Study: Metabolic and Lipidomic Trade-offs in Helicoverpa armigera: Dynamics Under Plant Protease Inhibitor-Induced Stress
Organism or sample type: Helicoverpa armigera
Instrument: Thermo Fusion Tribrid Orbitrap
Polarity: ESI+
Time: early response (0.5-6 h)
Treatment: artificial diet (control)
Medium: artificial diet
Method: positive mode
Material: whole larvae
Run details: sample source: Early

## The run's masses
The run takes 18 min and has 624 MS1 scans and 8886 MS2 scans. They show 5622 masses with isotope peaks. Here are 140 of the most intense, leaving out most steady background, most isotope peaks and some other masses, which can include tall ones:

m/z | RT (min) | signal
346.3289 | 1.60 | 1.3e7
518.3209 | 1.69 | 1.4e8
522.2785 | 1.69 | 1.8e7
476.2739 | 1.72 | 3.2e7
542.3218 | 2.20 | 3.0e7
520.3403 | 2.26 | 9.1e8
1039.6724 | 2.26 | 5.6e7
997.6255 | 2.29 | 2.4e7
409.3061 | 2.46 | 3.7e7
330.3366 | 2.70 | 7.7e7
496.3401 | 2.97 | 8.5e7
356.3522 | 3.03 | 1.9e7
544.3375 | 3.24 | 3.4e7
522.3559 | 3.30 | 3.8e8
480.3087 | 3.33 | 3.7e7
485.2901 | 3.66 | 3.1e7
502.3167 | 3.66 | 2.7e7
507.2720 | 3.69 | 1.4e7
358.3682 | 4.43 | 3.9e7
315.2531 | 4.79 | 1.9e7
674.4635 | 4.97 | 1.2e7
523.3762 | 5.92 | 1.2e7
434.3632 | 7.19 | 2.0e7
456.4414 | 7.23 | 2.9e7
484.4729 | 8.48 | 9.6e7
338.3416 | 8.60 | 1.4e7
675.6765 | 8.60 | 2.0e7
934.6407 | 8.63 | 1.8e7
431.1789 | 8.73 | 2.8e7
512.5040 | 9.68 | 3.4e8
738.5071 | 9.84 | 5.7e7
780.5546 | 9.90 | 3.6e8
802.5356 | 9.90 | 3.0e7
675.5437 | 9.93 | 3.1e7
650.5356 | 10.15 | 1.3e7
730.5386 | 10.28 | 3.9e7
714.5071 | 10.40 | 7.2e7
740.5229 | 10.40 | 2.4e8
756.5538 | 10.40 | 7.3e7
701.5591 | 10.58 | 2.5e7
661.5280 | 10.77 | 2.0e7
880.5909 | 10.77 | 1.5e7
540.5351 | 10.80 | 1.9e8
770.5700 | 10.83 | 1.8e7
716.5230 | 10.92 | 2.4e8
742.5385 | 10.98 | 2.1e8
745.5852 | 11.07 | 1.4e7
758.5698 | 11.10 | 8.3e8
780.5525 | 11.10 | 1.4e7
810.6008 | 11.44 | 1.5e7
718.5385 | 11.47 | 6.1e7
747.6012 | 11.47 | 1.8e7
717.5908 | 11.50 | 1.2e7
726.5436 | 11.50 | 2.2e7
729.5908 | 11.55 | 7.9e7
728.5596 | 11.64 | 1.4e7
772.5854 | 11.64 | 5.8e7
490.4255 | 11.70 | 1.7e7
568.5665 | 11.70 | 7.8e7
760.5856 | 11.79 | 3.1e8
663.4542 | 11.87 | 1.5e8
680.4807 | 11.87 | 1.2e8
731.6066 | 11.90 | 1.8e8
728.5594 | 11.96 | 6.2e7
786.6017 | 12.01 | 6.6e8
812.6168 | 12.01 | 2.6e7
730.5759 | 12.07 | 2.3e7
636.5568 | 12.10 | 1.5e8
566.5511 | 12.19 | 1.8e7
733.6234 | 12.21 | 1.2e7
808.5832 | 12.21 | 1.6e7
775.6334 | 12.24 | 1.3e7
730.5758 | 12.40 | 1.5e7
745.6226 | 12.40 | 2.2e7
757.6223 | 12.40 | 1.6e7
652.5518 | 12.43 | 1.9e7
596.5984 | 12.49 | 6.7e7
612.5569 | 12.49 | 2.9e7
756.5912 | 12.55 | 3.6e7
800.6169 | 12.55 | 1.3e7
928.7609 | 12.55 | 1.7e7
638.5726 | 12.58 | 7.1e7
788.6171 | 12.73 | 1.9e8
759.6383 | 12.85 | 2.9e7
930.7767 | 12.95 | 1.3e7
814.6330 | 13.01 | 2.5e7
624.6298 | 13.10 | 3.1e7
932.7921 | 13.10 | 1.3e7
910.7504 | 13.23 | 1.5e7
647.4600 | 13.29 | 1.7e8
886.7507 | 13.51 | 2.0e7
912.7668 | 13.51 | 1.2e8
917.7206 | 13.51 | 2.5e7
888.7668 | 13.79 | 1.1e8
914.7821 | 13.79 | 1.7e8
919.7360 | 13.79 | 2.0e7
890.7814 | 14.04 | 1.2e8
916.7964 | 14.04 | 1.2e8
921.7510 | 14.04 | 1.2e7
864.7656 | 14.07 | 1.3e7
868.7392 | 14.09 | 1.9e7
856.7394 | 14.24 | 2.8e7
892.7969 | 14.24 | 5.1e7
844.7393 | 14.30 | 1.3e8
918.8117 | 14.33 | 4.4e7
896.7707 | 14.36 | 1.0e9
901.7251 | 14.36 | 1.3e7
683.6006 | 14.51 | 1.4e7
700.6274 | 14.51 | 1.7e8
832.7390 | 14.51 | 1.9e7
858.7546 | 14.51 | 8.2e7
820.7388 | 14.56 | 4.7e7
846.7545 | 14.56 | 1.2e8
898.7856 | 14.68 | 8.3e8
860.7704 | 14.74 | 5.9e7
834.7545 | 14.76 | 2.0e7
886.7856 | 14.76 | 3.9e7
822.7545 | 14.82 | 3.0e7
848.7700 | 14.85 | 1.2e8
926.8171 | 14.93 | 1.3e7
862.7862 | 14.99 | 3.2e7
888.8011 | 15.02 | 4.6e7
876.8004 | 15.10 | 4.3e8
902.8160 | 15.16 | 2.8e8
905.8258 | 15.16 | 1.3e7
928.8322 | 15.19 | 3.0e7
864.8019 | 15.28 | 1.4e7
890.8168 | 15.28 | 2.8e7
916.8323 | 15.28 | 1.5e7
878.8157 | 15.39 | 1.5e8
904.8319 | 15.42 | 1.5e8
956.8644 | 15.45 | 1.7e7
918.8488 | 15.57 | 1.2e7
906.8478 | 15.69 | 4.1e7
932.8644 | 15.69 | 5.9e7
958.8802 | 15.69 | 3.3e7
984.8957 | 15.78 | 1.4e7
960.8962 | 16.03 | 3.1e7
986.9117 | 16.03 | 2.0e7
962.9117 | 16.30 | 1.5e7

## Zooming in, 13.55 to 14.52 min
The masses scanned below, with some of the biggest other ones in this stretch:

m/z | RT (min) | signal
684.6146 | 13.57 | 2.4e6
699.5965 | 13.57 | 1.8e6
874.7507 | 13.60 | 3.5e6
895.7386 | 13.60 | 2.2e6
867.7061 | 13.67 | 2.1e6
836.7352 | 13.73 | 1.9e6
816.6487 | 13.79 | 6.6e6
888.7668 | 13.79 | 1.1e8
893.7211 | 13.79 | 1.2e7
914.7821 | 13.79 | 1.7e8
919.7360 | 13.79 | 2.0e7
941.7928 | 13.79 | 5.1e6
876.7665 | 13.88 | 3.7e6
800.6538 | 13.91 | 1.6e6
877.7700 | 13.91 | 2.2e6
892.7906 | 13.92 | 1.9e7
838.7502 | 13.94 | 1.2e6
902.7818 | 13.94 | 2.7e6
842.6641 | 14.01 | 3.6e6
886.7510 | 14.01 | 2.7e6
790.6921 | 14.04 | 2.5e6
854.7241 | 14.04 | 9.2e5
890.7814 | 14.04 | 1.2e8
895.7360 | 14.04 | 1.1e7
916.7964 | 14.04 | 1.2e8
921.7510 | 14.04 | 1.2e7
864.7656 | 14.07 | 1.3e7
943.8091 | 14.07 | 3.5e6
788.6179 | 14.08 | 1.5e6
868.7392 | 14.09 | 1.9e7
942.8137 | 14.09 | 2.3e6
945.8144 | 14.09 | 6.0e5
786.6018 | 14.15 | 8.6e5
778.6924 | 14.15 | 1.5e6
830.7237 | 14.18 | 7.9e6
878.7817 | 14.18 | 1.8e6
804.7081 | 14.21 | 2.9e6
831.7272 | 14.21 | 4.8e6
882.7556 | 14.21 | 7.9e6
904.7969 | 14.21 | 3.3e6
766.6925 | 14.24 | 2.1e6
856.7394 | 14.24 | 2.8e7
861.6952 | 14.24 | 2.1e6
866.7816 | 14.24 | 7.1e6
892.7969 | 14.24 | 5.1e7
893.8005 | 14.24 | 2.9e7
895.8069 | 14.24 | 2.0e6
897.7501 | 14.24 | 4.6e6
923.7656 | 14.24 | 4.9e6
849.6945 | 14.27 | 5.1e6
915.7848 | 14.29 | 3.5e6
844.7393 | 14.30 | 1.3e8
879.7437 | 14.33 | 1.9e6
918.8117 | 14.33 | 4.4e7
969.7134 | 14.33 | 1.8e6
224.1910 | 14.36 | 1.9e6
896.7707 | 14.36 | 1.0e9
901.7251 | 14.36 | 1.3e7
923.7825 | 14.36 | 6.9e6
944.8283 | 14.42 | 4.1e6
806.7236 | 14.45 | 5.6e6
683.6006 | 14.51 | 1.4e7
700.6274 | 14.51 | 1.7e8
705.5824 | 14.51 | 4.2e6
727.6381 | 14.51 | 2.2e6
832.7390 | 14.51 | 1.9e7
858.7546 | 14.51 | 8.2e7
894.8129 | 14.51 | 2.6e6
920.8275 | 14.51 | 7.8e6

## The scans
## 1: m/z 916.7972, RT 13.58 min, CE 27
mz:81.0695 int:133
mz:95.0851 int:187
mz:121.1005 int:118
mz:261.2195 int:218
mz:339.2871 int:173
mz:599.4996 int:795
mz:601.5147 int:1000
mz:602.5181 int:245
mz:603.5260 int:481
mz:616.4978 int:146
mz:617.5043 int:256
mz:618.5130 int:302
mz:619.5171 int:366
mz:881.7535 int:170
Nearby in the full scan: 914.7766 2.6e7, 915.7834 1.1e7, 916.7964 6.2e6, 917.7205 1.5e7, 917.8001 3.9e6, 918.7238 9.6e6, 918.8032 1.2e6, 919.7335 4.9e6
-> Precursor loses H2O + NH3 to 881.7535. Ion formula probably C57H106NO7+.

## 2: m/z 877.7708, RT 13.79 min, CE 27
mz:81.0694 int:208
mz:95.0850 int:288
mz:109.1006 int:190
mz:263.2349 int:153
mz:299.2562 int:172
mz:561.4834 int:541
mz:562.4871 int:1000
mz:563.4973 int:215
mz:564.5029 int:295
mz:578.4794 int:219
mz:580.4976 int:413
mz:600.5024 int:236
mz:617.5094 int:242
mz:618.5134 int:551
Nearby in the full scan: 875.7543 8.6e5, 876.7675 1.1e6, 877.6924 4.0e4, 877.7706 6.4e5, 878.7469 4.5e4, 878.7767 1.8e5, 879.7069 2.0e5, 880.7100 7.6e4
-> Ion formula probably C54H102NO7+. What was isolated is the M+1 isotope of that ion.

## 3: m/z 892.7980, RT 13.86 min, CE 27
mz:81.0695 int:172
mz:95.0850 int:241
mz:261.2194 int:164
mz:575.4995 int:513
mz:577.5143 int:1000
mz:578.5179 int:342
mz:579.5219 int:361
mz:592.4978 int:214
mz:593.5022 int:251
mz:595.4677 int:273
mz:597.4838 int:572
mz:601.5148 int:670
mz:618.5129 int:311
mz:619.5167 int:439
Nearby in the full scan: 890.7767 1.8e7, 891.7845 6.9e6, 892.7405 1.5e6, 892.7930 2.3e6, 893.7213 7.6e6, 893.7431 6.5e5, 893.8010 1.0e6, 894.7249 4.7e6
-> Peaks explained: 577.5143 C37H69O4+, 575.4995 C37H67O4+. Ion formula probably C55H106NO7+.

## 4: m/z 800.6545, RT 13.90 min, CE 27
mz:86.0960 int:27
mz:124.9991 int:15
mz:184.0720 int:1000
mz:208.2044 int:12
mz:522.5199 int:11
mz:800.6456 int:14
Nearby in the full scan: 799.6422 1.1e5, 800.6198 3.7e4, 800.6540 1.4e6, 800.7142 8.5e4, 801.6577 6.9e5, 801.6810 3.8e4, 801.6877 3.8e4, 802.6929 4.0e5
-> ether phosphatidylcholine; PC O-38:2; C46H90NO7P; [M+H]+.

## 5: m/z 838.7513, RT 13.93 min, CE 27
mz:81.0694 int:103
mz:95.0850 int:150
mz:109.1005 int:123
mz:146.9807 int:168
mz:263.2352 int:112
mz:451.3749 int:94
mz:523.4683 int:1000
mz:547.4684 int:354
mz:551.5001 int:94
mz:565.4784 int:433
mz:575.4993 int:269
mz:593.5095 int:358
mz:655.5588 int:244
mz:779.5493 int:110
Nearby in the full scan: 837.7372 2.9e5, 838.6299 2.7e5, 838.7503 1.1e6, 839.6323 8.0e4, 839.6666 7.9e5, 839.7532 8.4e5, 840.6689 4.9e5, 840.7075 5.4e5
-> The ion is C51H100NO7+. Confidence 0.95. Class: Glycerolipids.

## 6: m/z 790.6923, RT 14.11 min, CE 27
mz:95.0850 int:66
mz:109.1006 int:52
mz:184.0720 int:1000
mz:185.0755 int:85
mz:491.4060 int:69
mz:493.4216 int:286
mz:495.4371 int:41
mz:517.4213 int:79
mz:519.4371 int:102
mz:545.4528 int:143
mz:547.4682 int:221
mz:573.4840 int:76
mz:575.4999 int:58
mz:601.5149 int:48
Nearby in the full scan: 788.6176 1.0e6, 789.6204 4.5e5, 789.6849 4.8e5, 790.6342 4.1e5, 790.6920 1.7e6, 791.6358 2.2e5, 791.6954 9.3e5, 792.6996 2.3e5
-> triacylglycerol; TG 46:3; C49H88O6; [M+NH4]+. Only the total of carbons and double bonds is known.

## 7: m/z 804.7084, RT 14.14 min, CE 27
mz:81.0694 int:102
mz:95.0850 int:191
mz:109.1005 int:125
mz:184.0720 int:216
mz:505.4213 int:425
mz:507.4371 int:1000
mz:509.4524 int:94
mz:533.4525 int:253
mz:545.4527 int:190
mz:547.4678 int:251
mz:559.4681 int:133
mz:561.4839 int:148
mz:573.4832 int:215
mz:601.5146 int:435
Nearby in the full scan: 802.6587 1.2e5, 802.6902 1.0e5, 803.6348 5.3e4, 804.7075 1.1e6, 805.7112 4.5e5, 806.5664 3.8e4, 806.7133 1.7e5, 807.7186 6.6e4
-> Assigned product ions: 601.5146 C39H69O4+, 533.4525 C34H61O4+, 507.4371 C32H59O4+, 505.4213 C32H57O4+. triacylglycerol; TG 47:3; C50H90O6; [M+NH4]+.

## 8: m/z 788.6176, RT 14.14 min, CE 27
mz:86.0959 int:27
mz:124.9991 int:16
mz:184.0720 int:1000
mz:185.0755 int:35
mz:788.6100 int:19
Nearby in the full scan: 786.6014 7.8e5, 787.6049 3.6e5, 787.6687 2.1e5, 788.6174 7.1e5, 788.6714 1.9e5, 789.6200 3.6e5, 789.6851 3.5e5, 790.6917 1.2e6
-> Ion C44H87NO8P+, likely [M+H]+ of C44H86NO8P; structure open. Confidence 0.99. Class: Glycerophospholipids.

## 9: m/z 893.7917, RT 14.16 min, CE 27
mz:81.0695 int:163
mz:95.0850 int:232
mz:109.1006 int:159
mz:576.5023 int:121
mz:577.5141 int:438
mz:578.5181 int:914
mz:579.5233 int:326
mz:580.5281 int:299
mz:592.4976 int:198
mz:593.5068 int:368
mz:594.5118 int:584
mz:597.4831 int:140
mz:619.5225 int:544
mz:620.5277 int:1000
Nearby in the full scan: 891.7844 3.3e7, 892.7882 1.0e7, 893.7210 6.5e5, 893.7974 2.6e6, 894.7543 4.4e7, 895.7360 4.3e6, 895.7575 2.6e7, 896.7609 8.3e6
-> The ion is C54H105N2O7+. Another ion of the same compound would help confirm this. Confidence 0.92.

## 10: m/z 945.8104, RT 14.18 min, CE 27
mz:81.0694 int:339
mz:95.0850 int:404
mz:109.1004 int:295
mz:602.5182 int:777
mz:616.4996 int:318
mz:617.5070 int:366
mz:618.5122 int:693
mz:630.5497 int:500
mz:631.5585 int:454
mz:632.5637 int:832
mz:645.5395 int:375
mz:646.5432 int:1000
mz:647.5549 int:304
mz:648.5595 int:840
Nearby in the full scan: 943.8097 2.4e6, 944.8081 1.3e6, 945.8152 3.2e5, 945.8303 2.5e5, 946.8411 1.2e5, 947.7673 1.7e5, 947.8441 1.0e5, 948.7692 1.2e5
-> Small ions: 109.1004 C8H13+, 95.0850 C7H11+, 81.0694 C6H9+.

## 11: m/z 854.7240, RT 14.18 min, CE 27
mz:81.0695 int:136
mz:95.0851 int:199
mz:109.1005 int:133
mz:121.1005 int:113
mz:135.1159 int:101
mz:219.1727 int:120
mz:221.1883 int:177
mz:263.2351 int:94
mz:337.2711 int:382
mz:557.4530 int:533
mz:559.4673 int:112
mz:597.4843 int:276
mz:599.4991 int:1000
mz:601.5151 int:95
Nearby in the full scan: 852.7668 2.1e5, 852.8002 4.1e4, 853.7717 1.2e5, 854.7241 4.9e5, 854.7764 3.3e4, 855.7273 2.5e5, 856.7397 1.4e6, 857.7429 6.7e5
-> [M+NH4]+ of TG 51:6, C54H92O6 (rule-based lipid annotation).

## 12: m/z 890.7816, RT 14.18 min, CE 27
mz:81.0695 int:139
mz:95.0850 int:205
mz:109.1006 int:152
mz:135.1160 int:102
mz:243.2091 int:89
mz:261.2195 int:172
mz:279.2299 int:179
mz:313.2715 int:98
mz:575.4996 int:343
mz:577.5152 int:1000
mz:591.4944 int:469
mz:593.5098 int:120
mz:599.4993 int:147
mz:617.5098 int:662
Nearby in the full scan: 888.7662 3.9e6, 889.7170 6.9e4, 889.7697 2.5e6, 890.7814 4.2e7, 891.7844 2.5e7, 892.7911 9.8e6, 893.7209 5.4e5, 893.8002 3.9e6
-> Ion formula probably C55H104NO7+.

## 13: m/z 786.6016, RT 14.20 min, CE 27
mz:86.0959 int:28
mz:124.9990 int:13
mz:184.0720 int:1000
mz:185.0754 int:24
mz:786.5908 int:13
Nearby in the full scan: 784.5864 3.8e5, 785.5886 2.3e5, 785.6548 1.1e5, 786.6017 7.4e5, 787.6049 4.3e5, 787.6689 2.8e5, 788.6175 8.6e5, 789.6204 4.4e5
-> The ion is C44H85NO8P+. Confidence 1.00.

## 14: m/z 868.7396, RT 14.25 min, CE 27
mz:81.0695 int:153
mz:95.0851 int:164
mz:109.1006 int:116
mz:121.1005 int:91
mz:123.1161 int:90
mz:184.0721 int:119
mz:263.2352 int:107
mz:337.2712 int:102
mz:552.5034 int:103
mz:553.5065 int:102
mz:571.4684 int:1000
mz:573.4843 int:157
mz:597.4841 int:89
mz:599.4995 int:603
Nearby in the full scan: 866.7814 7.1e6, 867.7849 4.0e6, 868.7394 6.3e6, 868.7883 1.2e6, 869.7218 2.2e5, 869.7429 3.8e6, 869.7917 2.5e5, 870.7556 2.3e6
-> Level 3: TG 52:6 | C55H94O6 | [M+NH4]+.

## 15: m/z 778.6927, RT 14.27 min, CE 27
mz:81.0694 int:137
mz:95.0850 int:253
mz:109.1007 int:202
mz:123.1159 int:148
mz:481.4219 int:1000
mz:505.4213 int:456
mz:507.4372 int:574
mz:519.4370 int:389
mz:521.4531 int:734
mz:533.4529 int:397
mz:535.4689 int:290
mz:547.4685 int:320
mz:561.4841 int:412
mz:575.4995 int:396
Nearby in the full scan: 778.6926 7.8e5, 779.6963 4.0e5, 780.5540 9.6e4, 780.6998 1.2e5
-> Lipid: TG 45:2 (C48H88O6, [M+NH4]+).

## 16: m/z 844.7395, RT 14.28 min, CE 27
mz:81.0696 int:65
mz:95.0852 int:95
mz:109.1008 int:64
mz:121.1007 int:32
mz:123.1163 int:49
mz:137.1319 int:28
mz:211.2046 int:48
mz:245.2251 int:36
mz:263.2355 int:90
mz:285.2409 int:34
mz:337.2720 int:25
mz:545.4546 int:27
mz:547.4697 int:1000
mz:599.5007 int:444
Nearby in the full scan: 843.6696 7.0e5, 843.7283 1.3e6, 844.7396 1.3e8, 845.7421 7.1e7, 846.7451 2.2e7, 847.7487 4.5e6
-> [M+NH4]+ of TG 50:4, C53H94O6 (rule-based lipid annotation).

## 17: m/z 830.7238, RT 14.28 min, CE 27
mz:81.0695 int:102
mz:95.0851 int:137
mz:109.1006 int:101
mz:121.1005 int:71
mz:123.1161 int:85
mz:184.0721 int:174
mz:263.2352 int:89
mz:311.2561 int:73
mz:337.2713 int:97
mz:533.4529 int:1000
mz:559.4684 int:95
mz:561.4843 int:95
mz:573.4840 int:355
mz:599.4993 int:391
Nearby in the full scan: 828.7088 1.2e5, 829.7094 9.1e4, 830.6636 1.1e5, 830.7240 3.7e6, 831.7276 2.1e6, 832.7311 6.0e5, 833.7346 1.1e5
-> [M+NH4]+ of TG 49:4, C52H92O6 (rule-based lipid annotation).

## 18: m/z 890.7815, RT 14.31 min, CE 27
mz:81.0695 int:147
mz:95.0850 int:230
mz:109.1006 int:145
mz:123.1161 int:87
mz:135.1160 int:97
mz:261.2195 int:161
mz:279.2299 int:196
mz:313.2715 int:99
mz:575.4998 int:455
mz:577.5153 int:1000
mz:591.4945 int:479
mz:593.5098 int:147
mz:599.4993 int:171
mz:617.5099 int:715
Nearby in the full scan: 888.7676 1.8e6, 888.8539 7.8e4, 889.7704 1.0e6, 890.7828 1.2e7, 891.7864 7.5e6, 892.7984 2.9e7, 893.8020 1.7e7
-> Ion formula probably C55H104NO7+.

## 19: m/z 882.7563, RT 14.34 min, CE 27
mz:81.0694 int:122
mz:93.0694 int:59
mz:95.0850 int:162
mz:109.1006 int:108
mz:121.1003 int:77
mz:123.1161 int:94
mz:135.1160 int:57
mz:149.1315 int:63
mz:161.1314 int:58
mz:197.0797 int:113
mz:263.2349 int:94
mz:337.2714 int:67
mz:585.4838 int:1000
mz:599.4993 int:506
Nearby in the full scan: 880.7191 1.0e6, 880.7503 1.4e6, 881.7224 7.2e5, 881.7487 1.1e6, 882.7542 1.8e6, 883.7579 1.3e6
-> Fragment formulas: 599.4993 C39H67O4+, 585.4838 C38H65O4+. [M+NH4]+ of TG 53:6, C56H96O6 (rule-based lipid annotation). Sum composition; the individual chains are not resolved.

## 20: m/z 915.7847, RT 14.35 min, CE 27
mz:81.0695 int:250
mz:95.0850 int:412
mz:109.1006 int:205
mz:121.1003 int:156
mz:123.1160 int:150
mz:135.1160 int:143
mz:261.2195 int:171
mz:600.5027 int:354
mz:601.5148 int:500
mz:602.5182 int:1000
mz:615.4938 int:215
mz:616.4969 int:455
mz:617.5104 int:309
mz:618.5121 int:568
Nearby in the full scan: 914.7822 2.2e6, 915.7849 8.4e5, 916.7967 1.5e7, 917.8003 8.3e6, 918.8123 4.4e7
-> The ion is C57H104NO7+. What was isolated is the M+1 isotope of that ion. Confidence 0.96.

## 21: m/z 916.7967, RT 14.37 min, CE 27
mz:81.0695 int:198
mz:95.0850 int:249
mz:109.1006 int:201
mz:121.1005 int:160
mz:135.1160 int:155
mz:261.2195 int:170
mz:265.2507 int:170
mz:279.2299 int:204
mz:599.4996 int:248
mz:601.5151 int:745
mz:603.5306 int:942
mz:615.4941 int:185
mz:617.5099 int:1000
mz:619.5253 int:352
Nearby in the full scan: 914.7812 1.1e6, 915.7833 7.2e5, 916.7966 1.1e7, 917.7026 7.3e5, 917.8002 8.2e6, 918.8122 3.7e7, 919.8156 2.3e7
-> Ion formula probably C57H106NO7+.

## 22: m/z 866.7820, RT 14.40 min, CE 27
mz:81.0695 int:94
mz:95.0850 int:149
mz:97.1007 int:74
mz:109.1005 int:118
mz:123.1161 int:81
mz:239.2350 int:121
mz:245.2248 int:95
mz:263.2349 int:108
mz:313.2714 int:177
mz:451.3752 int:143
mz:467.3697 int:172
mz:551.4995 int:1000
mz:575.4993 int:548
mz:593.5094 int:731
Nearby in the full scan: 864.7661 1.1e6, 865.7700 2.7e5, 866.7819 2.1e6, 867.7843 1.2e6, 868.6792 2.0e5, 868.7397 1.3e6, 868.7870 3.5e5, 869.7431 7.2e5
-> Fragment formulas: 593.5094 C37H69O5+, 551.4995 C35H67O4+. The ion is C53H104NO7+. Confidence 0.96. Class: Glycerolipids.

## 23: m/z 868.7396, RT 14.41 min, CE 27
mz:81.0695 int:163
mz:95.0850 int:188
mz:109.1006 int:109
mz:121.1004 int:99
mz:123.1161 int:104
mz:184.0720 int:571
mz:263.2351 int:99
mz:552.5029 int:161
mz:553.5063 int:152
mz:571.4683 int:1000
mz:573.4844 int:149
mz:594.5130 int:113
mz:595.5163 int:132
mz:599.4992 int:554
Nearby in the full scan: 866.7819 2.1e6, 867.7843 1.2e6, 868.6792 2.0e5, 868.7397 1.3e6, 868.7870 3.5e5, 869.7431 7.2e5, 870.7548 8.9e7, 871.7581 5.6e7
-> Level 3: TG 52:6 | C55H94O6 | [M+NH4]+.

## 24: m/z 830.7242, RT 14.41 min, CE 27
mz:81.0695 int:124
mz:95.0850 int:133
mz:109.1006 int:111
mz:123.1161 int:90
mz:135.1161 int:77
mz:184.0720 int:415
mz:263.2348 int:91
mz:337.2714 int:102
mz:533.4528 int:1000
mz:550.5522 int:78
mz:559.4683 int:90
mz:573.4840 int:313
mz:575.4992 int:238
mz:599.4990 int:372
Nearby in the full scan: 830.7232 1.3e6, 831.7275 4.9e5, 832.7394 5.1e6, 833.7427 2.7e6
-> Assigned ions: 599.4990 C39H67O4+, 573.4840 C37H65O4+, 533.4528 C34H61O4+. Level 3: TG 49:4 | C52H92O6 | [M+NH4]+.

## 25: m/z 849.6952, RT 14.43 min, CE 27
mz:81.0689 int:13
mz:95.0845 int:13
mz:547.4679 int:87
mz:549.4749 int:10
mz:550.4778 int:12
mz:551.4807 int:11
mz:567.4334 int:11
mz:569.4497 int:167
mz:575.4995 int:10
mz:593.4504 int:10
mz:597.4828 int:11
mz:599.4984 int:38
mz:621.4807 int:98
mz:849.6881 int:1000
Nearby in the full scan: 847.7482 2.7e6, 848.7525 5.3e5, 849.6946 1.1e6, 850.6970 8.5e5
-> Elutes with scan 16, and together they fit one molecule, C53H94O6, as [M+NH4]+ there and [M+Na]+ here. So this ion is probably C53H94NaO6+.

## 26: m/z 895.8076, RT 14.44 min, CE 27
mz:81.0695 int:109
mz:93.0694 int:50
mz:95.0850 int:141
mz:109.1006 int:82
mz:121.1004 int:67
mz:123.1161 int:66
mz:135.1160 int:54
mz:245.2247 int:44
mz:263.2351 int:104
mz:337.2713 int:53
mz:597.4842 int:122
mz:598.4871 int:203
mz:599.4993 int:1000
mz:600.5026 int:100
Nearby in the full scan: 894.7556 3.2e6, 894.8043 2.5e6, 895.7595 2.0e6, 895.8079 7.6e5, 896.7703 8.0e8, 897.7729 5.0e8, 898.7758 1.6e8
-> Ion formula probably C54H107N2O7+. Another ion of the same compound would help confirm this. The spectrum may be mixed.

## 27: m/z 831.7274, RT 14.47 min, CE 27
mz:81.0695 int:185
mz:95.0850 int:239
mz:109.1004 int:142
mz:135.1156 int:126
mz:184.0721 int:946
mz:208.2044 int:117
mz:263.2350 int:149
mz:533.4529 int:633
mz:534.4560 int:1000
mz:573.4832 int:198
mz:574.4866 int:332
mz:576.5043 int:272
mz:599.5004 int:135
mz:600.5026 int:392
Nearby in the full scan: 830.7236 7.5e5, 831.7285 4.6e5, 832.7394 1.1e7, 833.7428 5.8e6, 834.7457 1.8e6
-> Peaks explained: 263.2350 C18H31O+, 184.0721 C5H15NO4P+, 95.0850 C7H11+, 81.0695 C6H9+. Lipid: SM 43:0;O2 (C48H99N2O6P, [M+H]+).

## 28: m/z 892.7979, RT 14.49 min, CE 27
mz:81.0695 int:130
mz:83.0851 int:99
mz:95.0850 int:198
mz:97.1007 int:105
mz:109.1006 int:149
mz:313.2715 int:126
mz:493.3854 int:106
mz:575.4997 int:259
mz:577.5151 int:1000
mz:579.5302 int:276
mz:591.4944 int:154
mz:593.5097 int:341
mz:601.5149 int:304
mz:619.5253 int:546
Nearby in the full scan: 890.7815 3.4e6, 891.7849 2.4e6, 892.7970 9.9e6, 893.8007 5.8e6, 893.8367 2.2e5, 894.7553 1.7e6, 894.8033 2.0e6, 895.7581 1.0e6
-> Ion C55H106NO7+, likely [M+NH4]+ of C55H102O7; structure open. Confidence 0.97.

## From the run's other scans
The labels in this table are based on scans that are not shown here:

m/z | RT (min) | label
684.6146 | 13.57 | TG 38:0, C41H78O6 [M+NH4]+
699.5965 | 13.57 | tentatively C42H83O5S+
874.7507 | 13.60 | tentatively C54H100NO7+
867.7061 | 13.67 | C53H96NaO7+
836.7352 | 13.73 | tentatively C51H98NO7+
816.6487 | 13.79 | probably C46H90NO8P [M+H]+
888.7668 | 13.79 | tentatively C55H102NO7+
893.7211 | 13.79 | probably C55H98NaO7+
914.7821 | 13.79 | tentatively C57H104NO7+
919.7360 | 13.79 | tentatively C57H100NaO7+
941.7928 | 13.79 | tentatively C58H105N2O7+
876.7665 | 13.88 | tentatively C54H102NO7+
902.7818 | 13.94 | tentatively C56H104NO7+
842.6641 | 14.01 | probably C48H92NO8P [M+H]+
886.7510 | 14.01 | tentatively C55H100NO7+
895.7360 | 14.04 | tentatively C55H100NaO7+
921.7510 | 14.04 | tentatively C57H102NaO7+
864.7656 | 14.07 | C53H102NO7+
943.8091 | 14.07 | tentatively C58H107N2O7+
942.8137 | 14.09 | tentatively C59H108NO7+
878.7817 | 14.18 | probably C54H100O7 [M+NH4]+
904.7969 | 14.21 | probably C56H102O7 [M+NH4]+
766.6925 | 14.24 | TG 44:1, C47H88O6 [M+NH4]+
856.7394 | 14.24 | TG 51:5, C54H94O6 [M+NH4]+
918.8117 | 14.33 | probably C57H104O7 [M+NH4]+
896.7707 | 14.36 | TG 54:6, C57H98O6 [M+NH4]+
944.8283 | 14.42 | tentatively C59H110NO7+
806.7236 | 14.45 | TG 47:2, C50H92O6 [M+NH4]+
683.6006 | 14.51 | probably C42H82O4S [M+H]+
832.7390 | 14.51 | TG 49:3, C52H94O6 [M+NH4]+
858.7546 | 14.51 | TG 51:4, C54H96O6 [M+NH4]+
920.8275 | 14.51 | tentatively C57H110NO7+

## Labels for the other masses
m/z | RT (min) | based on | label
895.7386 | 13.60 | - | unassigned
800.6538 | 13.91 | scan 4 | PC O-38:2, C46H90NO7P [M+H]+
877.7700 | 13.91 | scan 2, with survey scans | probably an isotope peak of 876.7665
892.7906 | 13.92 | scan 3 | tentatively C55H106NO7+
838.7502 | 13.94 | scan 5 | C51H100NO7+
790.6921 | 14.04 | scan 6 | TG 46:3, C49H88O6 [M+NH4]+
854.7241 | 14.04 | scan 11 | TG 51:6, C54H92O6 [M+NH4]+
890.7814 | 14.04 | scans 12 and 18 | tentatively C55H104NO7+
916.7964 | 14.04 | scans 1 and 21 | tentatively C57H106NO7+
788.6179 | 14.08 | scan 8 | probably C44H86NO8P [M+H]+
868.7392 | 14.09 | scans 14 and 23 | TG 52:6, C55H94O6 [M+NH4]+
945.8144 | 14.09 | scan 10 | unassigned
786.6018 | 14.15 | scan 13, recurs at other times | C44H85NO8P+ (perhaps background, or a peak's tail)
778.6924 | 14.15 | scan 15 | TG 45:2, C48H88O6 [M+NH4]+
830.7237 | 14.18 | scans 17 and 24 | TG 49:4, C52H92O6 [M+NH4]+
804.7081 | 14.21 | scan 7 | TG 47:3, C50H90O6 [M+NH4]+
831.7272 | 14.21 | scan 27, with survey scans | probably an isotope peak of 830.7237, and not the ion that its scan alone suggests
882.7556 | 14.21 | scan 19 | TG 53:6, C56H96O6 [M+NH4]+
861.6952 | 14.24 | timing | probably [M+Na]+ of the molecule that gives 856.7394 (TG 51:5)
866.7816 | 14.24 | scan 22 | C53H104NO7+
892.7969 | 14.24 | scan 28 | probably C55H102O7 [M+NH4]+
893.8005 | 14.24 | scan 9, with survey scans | probably an isotope peak of 892.7969, and not the ion that its scan alone suggests
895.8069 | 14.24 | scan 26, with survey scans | probably an isotope peak of 892.7969, and not the ion that its scan alone suggests
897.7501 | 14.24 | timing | probably [M+Na]+ of the molecule that gives 892.7969 (C55H102O7)
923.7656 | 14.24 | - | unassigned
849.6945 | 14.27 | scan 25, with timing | probably [M+Na]+ of the molecule that gives 844.7393 (TG 50:4)
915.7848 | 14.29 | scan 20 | perhaps an isotope peak of C57H104NO7+
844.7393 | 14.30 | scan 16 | TG 50:4, C53H94O6 [M+NH4]+
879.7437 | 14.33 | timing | probably [M+H]+ of the molecule that gives 896.7707 (TG 54:6)
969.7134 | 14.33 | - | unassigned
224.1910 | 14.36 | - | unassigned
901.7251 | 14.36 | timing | probably [M+Na]+ of the molecule that gives 896.7707 (TG 54:6)
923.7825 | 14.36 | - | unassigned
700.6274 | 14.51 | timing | probably [M+NH4]+ of the molecule that gives 683.6006 (C42H82O4S)
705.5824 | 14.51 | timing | probably [M+Na]+ of the molecule that gives 683.6006 (C42H82O4S)
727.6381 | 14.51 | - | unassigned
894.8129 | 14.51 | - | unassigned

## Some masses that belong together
- At 14.24 min, 2 masses probably come from one molecule, TG 51:5 (C54H94O6): 856.7394 [M+NH4]+ and 861.6952 [M+Na]+.
- At 14.24 min, 2 masses probably come from one molecule, C55H102O7: 892.7969 [M+NH4]+ and 897.7501 [M+Na]+.
- At 14.30 min, 2 masses probably come from one molecule, TG 50:4 (C53H94O6): 844.7393 [M+NH4]+ and 849.6945 [M+Na]+.
- At 14.36 min, 3 masses probably come from one molecule, TG 54:6 (C57H98O6): 896.7707 [M+NH4]+, 879.7437 [M+H]+ and 901.7251 [M+Na]+.
- At 14.51 min, 3 masses probably come from one molecule, C42H82O4S: 683.6006 [M+H]+, 705.5824 [M+Na]+ and 700.6274 [M+NH4]+.